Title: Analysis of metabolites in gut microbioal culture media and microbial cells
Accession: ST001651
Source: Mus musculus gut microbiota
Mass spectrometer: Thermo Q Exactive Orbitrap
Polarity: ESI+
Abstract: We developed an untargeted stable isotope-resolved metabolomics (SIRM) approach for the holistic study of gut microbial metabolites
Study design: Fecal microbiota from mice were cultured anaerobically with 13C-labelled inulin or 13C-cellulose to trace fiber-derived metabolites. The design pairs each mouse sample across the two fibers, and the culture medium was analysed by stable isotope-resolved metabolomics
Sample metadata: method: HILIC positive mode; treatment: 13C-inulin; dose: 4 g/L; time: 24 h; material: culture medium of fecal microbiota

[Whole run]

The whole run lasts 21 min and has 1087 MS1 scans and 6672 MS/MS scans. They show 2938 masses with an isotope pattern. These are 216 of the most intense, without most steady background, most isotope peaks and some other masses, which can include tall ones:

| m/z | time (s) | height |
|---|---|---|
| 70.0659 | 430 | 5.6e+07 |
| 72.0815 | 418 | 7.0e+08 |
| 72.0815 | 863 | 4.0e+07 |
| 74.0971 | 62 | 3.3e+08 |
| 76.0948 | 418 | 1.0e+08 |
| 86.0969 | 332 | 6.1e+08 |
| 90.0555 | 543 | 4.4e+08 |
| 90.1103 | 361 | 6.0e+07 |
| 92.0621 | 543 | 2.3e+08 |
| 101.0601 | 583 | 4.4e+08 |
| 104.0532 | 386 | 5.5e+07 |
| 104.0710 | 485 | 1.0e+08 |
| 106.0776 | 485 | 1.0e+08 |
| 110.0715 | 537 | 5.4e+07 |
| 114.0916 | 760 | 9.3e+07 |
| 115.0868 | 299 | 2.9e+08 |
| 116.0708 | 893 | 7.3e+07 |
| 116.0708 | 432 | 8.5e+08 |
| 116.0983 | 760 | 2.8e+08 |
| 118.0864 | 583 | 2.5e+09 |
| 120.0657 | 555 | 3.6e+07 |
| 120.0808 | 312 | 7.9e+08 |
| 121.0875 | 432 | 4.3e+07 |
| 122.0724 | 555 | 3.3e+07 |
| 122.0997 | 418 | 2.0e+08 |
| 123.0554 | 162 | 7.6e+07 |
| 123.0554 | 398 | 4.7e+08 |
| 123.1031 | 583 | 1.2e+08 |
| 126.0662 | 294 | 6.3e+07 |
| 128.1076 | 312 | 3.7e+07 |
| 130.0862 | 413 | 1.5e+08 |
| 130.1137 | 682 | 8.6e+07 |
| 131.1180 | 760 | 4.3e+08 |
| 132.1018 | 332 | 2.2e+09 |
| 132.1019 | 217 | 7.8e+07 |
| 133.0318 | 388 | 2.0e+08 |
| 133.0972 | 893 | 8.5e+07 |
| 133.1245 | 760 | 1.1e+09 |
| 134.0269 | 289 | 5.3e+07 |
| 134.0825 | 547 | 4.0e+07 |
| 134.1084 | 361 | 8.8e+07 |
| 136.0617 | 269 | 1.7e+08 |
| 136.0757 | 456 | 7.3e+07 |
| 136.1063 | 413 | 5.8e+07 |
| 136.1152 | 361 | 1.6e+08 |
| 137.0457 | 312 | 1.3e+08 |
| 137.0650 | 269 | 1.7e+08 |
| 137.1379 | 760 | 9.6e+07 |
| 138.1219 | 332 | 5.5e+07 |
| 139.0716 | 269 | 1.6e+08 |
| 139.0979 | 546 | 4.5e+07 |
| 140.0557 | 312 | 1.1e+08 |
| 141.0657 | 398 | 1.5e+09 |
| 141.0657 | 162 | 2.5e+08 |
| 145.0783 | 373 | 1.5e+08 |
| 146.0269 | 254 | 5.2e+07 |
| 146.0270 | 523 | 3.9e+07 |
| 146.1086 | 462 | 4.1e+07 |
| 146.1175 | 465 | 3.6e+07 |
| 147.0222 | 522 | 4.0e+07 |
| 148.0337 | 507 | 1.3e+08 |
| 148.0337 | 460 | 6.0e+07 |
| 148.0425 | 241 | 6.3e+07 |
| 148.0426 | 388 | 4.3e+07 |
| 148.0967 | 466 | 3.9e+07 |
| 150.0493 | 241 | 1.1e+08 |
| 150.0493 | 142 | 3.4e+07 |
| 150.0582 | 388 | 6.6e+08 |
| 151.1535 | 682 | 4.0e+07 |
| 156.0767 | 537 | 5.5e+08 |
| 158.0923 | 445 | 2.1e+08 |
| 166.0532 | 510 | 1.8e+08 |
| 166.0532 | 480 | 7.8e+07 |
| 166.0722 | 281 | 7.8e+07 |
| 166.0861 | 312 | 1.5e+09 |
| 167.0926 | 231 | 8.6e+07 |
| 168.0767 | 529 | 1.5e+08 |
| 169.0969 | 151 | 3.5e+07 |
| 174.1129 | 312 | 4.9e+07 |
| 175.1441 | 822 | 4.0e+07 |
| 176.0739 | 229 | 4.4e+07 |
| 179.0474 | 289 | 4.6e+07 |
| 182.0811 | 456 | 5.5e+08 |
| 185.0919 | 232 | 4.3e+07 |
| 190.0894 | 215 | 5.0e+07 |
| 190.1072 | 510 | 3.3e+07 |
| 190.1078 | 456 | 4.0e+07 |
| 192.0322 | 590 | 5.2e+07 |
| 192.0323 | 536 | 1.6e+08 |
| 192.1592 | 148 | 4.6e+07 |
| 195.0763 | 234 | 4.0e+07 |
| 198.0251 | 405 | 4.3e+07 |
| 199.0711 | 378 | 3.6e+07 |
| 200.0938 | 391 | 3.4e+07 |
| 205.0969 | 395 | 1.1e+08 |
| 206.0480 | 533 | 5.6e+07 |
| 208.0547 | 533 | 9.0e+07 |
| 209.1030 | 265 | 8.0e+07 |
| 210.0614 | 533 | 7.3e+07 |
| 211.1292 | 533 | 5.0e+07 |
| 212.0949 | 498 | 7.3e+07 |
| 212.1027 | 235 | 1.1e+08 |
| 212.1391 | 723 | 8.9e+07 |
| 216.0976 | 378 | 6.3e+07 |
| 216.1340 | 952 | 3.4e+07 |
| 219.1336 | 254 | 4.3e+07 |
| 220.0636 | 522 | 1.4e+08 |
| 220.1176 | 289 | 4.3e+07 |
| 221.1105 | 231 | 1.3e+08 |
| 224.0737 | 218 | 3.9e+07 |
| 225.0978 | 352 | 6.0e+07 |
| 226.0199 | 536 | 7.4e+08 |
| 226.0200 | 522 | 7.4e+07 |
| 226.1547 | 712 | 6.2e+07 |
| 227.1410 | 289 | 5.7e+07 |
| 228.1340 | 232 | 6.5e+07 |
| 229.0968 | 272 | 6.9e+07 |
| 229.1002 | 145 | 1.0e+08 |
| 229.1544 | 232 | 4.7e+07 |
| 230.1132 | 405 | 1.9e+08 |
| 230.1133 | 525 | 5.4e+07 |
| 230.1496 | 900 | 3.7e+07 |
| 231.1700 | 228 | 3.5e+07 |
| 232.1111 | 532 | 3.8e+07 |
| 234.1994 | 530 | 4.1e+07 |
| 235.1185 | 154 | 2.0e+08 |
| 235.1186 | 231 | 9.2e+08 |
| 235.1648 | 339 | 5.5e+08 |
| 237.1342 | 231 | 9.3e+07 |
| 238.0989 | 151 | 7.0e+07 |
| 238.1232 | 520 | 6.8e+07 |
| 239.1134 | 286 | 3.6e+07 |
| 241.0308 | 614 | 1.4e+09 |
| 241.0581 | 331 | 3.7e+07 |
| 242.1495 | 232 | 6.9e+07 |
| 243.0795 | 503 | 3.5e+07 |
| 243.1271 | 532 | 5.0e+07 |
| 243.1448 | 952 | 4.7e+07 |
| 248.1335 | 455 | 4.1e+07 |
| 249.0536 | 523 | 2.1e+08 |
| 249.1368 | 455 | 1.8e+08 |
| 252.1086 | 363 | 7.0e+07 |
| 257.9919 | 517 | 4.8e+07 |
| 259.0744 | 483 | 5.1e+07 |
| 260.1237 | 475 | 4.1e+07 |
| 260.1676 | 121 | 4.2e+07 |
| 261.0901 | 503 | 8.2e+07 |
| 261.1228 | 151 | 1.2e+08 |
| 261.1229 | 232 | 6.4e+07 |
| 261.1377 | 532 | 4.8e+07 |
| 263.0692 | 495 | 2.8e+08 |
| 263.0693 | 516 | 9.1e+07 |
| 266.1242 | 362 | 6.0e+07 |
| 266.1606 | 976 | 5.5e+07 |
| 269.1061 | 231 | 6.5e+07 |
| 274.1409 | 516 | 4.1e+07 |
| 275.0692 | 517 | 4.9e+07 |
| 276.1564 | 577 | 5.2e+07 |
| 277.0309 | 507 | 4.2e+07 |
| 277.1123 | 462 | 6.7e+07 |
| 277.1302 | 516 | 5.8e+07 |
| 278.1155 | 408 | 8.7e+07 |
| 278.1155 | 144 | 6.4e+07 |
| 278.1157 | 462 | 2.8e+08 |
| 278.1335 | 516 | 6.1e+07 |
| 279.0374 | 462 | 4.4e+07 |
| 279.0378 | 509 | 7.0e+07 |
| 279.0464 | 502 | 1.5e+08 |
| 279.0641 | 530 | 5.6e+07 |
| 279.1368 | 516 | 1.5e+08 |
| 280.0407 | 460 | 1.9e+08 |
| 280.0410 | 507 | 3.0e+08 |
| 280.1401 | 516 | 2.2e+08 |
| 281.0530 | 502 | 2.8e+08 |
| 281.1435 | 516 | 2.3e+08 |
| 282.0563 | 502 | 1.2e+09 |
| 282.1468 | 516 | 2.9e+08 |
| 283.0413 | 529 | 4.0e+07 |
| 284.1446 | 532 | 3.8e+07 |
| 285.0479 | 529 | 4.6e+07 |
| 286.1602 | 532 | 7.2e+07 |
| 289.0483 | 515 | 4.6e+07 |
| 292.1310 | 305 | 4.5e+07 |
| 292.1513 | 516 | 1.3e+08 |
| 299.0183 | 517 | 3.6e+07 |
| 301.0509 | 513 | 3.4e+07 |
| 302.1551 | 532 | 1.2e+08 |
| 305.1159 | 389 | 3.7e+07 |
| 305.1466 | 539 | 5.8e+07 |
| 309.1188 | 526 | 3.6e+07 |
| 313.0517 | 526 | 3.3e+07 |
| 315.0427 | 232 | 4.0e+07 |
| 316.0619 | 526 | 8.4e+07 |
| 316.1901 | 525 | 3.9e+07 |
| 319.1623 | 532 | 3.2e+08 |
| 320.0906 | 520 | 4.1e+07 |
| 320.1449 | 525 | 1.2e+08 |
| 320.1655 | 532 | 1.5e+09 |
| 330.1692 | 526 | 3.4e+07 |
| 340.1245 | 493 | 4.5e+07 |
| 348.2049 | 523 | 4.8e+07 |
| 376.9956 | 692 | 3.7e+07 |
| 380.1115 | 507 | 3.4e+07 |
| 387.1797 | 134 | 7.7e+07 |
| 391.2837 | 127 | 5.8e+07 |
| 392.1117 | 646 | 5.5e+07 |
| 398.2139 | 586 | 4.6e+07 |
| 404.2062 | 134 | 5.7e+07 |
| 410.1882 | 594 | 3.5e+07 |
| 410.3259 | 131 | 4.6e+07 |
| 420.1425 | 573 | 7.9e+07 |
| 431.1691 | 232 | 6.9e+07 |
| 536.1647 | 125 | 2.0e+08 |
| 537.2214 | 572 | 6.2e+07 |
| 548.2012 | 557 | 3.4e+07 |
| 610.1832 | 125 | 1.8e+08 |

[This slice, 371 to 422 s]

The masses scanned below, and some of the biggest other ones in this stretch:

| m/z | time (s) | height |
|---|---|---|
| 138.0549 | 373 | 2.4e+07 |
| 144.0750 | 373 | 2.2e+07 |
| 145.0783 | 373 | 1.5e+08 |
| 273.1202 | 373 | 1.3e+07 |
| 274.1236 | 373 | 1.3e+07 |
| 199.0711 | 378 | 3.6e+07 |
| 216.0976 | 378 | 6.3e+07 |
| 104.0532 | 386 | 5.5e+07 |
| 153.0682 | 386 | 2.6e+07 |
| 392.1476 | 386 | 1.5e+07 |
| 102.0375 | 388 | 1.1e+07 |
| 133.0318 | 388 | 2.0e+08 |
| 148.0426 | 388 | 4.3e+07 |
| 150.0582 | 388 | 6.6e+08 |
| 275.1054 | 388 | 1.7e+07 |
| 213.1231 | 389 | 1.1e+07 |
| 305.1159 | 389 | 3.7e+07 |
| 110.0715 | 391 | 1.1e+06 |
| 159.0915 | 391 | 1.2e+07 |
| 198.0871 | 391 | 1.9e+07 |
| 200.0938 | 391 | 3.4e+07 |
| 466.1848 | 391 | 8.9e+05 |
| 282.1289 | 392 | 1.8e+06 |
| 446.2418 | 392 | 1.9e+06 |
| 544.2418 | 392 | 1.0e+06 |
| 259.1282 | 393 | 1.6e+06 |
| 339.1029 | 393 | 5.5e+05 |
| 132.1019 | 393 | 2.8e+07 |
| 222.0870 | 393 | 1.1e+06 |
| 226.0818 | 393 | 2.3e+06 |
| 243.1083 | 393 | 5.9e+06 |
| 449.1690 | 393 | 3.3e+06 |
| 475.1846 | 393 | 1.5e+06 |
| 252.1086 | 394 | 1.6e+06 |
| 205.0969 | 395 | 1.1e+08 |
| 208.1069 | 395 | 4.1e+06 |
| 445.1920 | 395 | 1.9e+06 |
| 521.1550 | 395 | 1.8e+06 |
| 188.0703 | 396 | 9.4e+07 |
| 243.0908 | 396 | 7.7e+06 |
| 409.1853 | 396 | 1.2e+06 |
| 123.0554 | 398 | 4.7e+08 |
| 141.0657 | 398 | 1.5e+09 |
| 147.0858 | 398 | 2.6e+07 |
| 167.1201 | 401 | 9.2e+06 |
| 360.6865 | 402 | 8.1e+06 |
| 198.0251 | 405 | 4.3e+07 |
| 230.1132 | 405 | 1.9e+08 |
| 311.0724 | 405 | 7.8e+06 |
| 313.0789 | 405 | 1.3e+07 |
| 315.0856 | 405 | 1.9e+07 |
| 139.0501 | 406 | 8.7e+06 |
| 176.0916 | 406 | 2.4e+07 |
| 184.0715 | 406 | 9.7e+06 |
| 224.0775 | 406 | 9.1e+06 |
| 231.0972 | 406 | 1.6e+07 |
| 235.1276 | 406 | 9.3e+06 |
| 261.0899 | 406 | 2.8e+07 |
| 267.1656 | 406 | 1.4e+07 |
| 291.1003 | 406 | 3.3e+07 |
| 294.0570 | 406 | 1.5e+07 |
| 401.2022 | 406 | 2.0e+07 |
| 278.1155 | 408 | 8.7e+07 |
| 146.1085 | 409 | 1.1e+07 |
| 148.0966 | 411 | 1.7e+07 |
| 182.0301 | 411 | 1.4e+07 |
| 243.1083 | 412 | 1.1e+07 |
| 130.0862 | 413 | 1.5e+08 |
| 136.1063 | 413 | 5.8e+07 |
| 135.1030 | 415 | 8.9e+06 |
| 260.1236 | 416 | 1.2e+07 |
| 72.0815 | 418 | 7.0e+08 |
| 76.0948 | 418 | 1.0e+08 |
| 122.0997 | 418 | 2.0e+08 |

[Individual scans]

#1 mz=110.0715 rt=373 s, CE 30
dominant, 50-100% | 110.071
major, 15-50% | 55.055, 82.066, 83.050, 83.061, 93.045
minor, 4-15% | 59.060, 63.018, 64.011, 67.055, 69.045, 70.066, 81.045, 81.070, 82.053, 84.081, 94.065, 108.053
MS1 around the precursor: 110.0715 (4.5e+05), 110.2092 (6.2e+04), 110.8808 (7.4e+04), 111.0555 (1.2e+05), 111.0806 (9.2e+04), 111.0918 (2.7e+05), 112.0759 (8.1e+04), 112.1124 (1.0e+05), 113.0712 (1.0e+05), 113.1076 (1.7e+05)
The ion is C5H8N3+. May be an in-source fragment.

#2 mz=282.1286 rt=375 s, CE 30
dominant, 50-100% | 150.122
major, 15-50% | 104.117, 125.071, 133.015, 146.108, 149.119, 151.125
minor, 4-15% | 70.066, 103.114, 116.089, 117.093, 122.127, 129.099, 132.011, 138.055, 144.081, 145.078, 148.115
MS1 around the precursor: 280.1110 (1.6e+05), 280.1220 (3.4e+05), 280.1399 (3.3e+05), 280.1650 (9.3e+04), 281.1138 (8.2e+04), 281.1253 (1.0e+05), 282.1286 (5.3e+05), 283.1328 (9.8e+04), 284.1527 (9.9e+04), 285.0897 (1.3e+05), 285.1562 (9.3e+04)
By mass alone: 144.081 C10H10N+, 70.066 C4H8N+.

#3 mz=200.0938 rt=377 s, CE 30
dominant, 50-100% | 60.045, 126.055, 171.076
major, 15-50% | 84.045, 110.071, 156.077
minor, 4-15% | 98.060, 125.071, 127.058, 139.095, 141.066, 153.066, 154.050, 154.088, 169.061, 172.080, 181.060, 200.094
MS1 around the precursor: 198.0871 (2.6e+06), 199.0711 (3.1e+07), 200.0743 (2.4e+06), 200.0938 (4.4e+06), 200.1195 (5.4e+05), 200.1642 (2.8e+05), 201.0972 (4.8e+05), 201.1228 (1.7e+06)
Precursor loses CH2O2 to 154.088. By mass alone: 110.071 C5H8N3+, 84.045 C4H6NO+, 60.045 C2H6NO+.

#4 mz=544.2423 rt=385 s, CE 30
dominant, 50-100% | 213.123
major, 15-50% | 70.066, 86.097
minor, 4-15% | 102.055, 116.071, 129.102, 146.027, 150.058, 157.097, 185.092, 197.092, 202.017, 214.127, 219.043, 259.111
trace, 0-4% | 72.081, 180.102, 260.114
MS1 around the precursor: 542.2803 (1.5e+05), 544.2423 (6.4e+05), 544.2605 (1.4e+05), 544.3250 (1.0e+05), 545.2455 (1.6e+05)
Best ion formula, uncertain: C26H34N5O8+. This spectrum alone may not be enough to confirm it. (p = 0.65).
Peaks:
70.066 = C4H8N+
86.097 = C5H12N+
102.055 = C4H8NO2+
116.071 = C5H10NO2+
129.102 = C6H13N2O+
157.097 = C7H13N2O2+
185.092 = C8H13N2O3+
197.092 = C9H13N2O3+
213.123 = C10H17N2O3+

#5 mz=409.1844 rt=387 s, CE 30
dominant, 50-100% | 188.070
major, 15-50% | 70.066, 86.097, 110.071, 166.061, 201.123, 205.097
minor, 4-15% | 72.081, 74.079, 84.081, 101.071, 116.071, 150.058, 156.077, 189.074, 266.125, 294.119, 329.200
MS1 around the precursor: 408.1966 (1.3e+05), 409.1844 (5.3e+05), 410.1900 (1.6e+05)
By mass alone: 156.077 C6H10N3O2+, 116.071 C5H10NO2+, 110.071 C5H8N3+, 101.071 C4H9N2O+, 86.097 C5H12N+, 84.081 C5H10N+, 72.081 C4H10N+, 70.066 C4H8N+.

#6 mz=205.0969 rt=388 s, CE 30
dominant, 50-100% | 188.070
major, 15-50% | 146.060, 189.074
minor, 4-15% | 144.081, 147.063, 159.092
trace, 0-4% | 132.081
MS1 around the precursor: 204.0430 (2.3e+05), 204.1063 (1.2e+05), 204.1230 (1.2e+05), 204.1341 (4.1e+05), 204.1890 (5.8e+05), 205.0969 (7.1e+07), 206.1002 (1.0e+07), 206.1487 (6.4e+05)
[M+H]+ of Tryptophan (C11H12N2O2); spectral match. NC(Cc1c[nH]c2ccccc12)C(=O)O Could also be O=C(O)CNCc1c[nH]c2ccccc12.
Peaks:
132.081 = C9H10N+
144.081 = C10H10N+
146.060 = C9H8NO+
159.092 = C10H11N2+
188.070 = C11H10NO2+

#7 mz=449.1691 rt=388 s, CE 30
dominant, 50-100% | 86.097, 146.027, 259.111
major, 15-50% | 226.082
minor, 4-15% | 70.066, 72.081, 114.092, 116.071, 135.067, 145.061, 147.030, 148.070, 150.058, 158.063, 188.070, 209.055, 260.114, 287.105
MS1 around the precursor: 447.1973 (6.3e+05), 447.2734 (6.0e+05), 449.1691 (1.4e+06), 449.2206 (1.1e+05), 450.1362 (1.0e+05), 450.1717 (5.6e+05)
Candidate ion formulas, none certain: C17H29N4O8S+, score 0.09. By mass alone: 145.061 C5H9N2O3+, 116.071 C5H10NO2+, 86.097 C5H12N+, 72.081 C4H10N+, 70.066 C4H8N+.

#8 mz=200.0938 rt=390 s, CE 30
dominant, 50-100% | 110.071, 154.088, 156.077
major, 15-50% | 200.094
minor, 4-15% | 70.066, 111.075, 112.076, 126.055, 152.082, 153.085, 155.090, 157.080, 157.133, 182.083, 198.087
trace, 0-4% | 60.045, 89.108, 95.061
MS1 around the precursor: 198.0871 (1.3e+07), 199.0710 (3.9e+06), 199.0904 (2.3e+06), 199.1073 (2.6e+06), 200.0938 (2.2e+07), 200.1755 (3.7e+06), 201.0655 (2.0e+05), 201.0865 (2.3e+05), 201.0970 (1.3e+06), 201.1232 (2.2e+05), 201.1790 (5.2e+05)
Precursor loses H2O to 182.083, CH2O2 to 154.088. By mass alone: 110.071 C5H8N3+, 70.066 C4H8N+.

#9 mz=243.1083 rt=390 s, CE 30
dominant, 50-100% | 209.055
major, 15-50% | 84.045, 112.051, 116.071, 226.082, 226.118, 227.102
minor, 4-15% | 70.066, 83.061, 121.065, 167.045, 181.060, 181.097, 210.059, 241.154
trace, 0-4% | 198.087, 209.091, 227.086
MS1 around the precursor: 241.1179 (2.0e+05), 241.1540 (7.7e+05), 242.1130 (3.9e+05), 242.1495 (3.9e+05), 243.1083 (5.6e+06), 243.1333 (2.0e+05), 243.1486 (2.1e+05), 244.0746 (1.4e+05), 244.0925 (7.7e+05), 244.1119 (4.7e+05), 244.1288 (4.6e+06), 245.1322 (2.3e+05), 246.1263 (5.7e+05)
The ion is C9H15N4O4+. Another ion of the same compound would help confirm this. Some main peaks are unassigned, so the spectrum may be mixed.

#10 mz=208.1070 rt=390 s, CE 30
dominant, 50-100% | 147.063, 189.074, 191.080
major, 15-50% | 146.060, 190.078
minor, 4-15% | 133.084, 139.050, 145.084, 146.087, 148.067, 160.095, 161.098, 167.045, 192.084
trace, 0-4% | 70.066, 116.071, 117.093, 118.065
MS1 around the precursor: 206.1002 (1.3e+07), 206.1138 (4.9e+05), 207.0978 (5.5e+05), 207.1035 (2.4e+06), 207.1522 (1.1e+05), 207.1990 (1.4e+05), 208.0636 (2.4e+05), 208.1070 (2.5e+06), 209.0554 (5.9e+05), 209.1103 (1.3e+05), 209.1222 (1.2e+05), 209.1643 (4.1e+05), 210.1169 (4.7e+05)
Precursor loses NH3 to 191.080. By mass alone: 139.050 C6H7N2O2+.

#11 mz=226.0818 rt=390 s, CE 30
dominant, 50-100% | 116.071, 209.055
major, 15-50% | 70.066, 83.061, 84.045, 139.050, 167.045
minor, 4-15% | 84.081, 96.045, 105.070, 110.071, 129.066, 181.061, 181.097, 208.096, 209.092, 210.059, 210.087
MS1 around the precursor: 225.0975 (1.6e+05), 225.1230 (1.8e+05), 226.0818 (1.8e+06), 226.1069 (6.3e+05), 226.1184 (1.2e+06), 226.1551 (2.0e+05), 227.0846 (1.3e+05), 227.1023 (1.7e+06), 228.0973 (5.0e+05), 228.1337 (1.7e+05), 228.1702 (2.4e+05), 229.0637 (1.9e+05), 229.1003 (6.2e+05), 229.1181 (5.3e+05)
Elutes with scan 9, whose fragments include this mass, so it may be a piece broken off in the ion source. From this scan alone: The ion is C9H12N3O4+. (p = 0.99).
Peaks:
70.066 = C4H8N+
83.061 = C4H7N2+
84.045 = C4H6NO+
84.081 = C5H10N+
96.045 = C5H6NO+
105.070 = C8H9+
110.071 = C5H8N3+
116.071 = C5H10NO2+
129.066 = C5H9N2O2+
139.050 = C6H7N2O2+
167.045 = C7H7N2O3+
181.061 = C8H9N2O3+
209.055 = C9H9N2O4+

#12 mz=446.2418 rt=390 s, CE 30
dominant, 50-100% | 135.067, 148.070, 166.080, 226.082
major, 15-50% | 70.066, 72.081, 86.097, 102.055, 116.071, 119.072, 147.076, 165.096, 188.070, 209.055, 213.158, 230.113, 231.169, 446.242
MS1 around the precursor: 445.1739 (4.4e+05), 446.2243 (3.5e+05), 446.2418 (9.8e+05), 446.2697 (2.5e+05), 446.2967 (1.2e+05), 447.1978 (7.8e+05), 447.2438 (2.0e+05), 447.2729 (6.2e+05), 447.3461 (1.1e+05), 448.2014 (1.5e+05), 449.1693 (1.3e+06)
By mass alone: 147.076 C5H11N2O3+, 116.071 C5H10NO2+, 102.055 C4H8NO2+, 86.097 C5H12N+, 72.081 C4H10N+, 70.066 C4H8N+.

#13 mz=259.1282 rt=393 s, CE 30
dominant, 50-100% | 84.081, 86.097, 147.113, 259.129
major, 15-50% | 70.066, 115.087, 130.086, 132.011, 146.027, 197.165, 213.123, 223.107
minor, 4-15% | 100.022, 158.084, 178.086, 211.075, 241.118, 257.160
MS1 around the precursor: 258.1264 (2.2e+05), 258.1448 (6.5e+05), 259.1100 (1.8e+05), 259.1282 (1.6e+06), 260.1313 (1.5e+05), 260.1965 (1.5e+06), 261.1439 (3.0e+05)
Likely formula C11H18N2O5 ([M+H]+, ion C11H19N2O5+). (p = 0.91). Likely class: Carboxylic acids and derivatives.
Peaks:
70.066 = C4H8N+
84.081 = C5H10N+
86.097 = C5H12N+
115.087 = C5H11N2O+
130.086 = C6H12NO2+
147.113 = C6H15N2O2+
178.086 = C10H12NO2+
213.123 = C10H17N2O3+
223.107 = C11H15N2O3+
241.118 = C11H17N2O4+
259.129 = C11H19N2O5+ (precursor)

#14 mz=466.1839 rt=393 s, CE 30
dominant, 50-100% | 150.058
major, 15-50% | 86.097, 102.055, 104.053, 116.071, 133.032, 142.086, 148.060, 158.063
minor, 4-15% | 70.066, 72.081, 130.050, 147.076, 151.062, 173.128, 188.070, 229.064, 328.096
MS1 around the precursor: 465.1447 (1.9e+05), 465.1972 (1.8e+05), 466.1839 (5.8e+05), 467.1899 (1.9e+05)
By mass alone: 147.076 C5H11N2O3+, 130.050 C5H8NO3+, 116.071 C5H10NO2+, 102.055 C4H8NO2+, 86.097 C5H12N+, 72.081 C4H10N+, 70.066 C4H8N+.

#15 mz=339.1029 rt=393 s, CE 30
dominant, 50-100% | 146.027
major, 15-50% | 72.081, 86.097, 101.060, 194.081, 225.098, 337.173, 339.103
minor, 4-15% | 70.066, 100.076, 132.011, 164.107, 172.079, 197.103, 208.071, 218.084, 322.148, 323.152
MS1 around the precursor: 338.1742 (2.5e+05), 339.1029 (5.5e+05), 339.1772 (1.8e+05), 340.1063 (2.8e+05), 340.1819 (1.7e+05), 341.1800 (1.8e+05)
By mass alone: 101.060 C5H9O2+, 100.076 C5H10NO+, 86.097 C5H12N+, 72.081 C4H10N+, 70.066 C4H8N+.

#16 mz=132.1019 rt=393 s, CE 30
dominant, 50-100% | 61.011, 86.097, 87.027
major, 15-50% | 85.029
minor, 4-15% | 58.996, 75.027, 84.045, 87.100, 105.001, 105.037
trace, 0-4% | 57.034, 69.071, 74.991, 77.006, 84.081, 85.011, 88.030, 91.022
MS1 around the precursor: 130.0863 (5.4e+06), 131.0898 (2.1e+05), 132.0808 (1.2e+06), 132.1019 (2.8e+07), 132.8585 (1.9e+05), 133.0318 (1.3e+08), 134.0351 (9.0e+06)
Likely formula C6H13NO2 ([M+H]+, ion C6H14NO2+). Some main peaks are unassigned, so the spectrum may be mixed.

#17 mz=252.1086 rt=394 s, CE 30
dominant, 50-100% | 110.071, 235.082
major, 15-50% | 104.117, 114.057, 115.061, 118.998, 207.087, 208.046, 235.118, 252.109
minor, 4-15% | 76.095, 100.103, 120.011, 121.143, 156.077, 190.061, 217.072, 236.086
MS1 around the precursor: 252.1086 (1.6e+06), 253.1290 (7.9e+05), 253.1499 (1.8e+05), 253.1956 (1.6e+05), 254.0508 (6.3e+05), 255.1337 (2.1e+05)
Best ion formula, uncertain: C10H14N5O3+. (p = 0.60).
Peaks:
110.071 = C5H8N3+
156.077 = C6H10N3O2+
190.061 = C9H8N3O2+
207.087 = C9H11N4O2+
208.046 = C7H6N5O3+
217.072 = C10H9N4O2+
235.082 = C10H11N4O3+
252.109 = C10H14N5O3+ (precursor)

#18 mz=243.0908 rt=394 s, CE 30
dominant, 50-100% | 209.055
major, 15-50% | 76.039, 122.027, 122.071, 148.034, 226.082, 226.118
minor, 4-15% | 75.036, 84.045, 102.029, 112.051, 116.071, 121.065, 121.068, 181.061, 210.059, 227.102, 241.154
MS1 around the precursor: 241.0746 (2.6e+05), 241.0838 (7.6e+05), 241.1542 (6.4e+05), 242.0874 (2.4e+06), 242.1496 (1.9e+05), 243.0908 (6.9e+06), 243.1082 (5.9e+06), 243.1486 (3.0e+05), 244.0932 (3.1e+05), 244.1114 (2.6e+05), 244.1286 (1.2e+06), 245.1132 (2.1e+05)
By mass alone: 122.071 C6H8N3+, 116.071 C5H10NO2+, 112.051 C4H6N3O+, 84.045 C4H6NO+, 76.039 C2H6NO2+.

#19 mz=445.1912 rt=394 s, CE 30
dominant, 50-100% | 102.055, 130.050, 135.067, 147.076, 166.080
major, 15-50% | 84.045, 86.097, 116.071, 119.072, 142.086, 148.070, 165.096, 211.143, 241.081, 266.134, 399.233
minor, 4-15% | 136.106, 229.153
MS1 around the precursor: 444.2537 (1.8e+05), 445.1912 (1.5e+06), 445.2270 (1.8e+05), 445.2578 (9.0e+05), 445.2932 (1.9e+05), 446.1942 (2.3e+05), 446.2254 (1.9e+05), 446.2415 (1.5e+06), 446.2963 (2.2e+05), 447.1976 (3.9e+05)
By mass alone: 147.076 C5H11N2O3+, 130.050 C5H8NO3+, 116.071 C5H10NO2+, 102.055 C4H8NO2+, 86.097 C5H12N+, 84.045 C4H6NO+.

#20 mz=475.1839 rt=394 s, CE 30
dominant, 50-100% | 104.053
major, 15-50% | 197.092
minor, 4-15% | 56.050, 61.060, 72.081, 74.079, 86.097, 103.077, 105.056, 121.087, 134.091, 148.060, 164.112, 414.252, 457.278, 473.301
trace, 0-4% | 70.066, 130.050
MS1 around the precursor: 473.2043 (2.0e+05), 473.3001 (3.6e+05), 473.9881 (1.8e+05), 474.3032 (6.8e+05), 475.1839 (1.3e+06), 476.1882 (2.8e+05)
By mass alone: 86.097 C5H12N+, 72.081 C4H10N+, 56.050 C3H6N+.

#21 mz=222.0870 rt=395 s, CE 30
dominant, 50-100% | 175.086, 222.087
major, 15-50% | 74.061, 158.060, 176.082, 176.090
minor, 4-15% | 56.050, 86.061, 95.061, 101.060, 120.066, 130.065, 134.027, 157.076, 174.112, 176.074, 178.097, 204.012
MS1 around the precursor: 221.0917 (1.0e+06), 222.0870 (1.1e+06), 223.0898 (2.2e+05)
Best ion formula, uncertain: C10H12N3O3+.

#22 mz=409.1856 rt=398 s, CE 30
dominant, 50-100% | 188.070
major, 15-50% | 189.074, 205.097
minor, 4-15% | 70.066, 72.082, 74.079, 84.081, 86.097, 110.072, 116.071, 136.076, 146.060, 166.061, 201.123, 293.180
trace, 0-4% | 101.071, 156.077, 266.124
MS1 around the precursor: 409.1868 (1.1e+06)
Elutes with scan 6, and together they fit one molecule, C11H12N2O2, as [M+H]+ there and [2M+H]+ here. The ion is then C22H25N4O4+.
Peaks:
70.066 = C4H8N+
72.082 = C4H10N+
84.081 = C5H10N+
86.097 = C5H12N+
110.072 = C5H8N3+
116.071 = C5H10NO2+
136.076 = C8H10NO+
146.060 = C9H8NO+
166.061 = C7H8N3O2+
188.070 = C11H10NO2+
201.123 = C9H17N2O3+
205.097 = C11H13N2O2+

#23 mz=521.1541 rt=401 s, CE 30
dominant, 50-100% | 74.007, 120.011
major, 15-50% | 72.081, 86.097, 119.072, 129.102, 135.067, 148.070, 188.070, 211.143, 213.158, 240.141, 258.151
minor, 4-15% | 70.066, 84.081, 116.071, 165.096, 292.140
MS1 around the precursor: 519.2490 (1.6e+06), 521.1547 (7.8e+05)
By mass alone: 116.071 C5H10NO2+, 86.097 C5H12N+, 84.081 C5H10N+, 72.081 C4H10N+, 70.066 C4H8N+.

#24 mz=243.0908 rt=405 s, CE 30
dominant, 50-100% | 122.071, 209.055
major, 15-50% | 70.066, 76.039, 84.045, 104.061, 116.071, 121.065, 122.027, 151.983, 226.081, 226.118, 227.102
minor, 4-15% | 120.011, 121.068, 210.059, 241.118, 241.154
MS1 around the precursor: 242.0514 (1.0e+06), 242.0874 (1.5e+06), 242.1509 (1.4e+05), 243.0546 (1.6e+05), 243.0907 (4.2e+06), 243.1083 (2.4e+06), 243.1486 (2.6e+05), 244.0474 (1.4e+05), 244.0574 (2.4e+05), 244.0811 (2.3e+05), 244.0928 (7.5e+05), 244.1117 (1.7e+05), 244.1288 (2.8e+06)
By mass alone: 122.071 C6H8N3+, 116.071 C5H10NO2+, 84.045 C4H6NO+, 76.039 C2H6NO2+, 70.066 C4H8N+.

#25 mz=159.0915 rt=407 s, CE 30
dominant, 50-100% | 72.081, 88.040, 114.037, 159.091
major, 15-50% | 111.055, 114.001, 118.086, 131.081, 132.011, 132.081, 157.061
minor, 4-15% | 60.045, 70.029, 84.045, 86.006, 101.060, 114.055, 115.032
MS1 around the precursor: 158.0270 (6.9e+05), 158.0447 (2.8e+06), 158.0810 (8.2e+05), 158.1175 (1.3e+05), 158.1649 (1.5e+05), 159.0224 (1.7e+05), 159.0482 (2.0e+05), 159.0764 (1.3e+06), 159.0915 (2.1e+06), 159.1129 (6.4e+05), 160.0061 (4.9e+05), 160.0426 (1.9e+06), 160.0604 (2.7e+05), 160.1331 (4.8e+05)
Best ion formula, uncertain: C10H11N2+. Some main peaks are unassigned, so the spectrum may be mixed. The spectrum may be mixed.

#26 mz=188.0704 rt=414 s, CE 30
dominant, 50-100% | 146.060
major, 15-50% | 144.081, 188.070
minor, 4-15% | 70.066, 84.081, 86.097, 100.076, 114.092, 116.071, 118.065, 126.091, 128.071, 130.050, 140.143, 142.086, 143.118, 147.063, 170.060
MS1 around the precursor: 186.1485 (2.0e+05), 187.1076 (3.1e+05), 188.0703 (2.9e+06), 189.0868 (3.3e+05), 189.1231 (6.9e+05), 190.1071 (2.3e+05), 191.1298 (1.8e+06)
This mass peaks at the same time as that of scan 6, and together they fit one molecule, C11H12N2O2, as [M+H]+ there and [M+H-NH3]+ here. So this ion is probably C11H10NO2+.
Peaks:
118.065 = C8H8N+
144.081 = C10H10N+
146.060 = C9H8NO+
170.060 = C11H8NO+
188.070 = C11H10NO2+ (precursor)

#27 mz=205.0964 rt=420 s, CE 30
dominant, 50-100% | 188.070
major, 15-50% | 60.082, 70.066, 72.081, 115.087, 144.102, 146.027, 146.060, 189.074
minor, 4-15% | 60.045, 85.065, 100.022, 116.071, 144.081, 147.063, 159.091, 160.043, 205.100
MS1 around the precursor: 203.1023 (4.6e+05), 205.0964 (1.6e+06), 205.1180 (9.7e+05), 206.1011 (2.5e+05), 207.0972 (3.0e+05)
The ion is C11H13N2O2+. (p = 0.99).
Peaks:
60.045 = C2H6NO+
70.066 = C4H8N+
85.065 = C5H9O+
116.071 = C5H10NO2+
144.081 = C10H10N+
146.060 = C9H8NO+
159.091 = C10H11N2+
188.070 = C11H10NO2+
205.100 = C11H13N2O2+ (precursor)
Candidates for C11H12N2O2 [M+H]+, with the chance of each:
Tryptophan, NC(Cc1c[nH]c2ccccc12)C(=O)O, p=0.25
something else, p=0.75

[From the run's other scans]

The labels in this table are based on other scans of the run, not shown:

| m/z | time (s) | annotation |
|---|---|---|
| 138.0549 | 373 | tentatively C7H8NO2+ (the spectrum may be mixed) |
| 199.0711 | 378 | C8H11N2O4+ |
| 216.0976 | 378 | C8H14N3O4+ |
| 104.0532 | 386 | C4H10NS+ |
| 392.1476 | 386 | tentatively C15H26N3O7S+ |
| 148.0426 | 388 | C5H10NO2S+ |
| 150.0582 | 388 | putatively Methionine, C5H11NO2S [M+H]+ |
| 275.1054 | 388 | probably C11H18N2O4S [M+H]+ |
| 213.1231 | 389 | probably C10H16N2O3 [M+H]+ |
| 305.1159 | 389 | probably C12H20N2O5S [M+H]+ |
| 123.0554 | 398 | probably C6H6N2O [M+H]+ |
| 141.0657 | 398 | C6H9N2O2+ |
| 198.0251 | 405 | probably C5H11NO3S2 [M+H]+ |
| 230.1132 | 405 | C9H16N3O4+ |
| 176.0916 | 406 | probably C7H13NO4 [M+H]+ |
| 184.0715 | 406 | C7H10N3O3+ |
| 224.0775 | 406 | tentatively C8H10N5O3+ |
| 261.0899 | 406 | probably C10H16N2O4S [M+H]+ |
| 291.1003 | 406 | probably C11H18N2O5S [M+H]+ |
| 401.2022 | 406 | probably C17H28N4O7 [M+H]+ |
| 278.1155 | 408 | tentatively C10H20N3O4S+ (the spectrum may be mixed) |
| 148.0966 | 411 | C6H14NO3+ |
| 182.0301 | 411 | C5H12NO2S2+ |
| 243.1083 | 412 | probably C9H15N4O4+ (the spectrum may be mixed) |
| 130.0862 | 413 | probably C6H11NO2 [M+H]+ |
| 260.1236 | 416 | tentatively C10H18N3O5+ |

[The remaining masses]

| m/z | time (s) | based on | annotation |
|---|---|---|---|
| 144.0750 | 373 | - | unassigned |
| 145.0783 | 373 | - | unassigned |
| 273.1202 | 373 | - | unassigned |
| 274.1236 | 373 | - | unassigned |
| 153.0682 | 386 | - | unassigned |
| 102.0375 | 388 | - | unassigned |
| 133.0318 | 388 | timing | probably [M+H-NH3]+ of the molecule that gives 150.0582 (putatively Methionine) |
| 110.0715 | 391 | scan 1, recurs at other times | probably C5H8N3+ (perhaps background, or a peak's tail) |
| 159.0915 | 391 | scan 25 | tentatively C10H11N2+ (the spectrum may be mixed) |
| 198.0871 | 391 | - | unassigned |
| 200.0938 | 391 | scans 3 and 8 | unassigned |
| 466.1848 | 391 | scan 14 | unassigned |
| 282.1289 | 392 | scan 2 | unassigned |
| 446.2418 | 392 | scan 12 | unassigned |
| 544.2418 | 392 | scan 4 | tentatively C26H34N5O8+ |
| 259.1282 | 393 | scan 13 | probably C11H18N2O5 [M+H]+ |
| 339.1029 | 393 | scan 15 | unassigned |
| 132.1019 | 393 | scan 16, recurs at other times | probably C6H13NO2 [M+H]+ (the spectrum may be mixed) (perhaps background, or a peak's tail) |
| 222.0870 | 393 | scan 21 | tentatively C10H12N3O3+ |
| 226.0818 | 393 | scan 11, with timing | C9H12N3O4+, probably an in-source fragment of the molecule that gives 243.1083 (C9H15N4O4+) |
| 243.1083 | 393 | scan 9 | probably C9H15N4O4+ (the spectrum may be mixed) |
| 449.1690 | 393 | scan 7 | unassigned |
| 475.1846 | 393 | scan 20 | unassigned |
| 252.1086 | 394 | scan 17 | tentatively C10H14N5O3+ |
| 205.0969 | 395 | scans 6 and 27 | putatively Tryptophan or an isomer, C11H12N2O2 [M+H]+ |
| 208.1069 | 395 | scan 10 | unassigned |
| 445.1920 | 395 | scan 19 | unassigned |
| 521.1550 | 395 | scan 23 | unassigned |
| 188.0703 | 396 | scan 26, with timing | probably [M+H-NH3]+ of the molecule that gives 205.0969 (putatively Tryptophan or an isomer) |
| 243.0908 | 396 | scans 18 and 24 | unassigned |
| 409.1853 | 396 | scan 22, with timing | probably [2M+H]+ of the molecule that gives 205.0969 (putatively Tryptophan or an isomer) |
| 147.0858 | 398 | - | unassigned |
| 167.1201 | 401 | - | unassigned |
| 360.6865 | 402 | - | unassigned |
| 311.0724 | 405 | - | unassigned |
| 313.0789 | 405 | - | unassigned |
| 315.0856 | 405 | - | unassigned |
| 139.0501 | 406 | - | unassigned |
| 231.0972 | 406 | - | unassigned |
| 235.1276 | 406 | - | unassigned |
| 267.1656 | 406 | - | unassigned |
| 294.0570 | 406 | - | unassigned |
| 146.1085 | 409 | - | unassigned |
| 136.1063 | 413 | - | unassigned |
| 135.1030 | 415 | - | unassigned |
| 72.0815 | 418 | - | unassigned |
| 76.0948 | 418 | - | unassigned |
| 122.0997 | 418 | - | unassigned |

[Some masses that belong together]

- At 388 s, 2 masses probably come from one molecule, putatively Methionine (C5H11NO2S): 150.0582 [M+H]+ and 133.0318 [M+H-NH3]+.
- At 395 s, 3 masses probably come from one molecule, putatively Tryptophan or an isomer (C11H12N2O2): 205.0969 [M+H]+, 409.1853 [2M+H]+ and 188.0703 [M+H-NH3]+.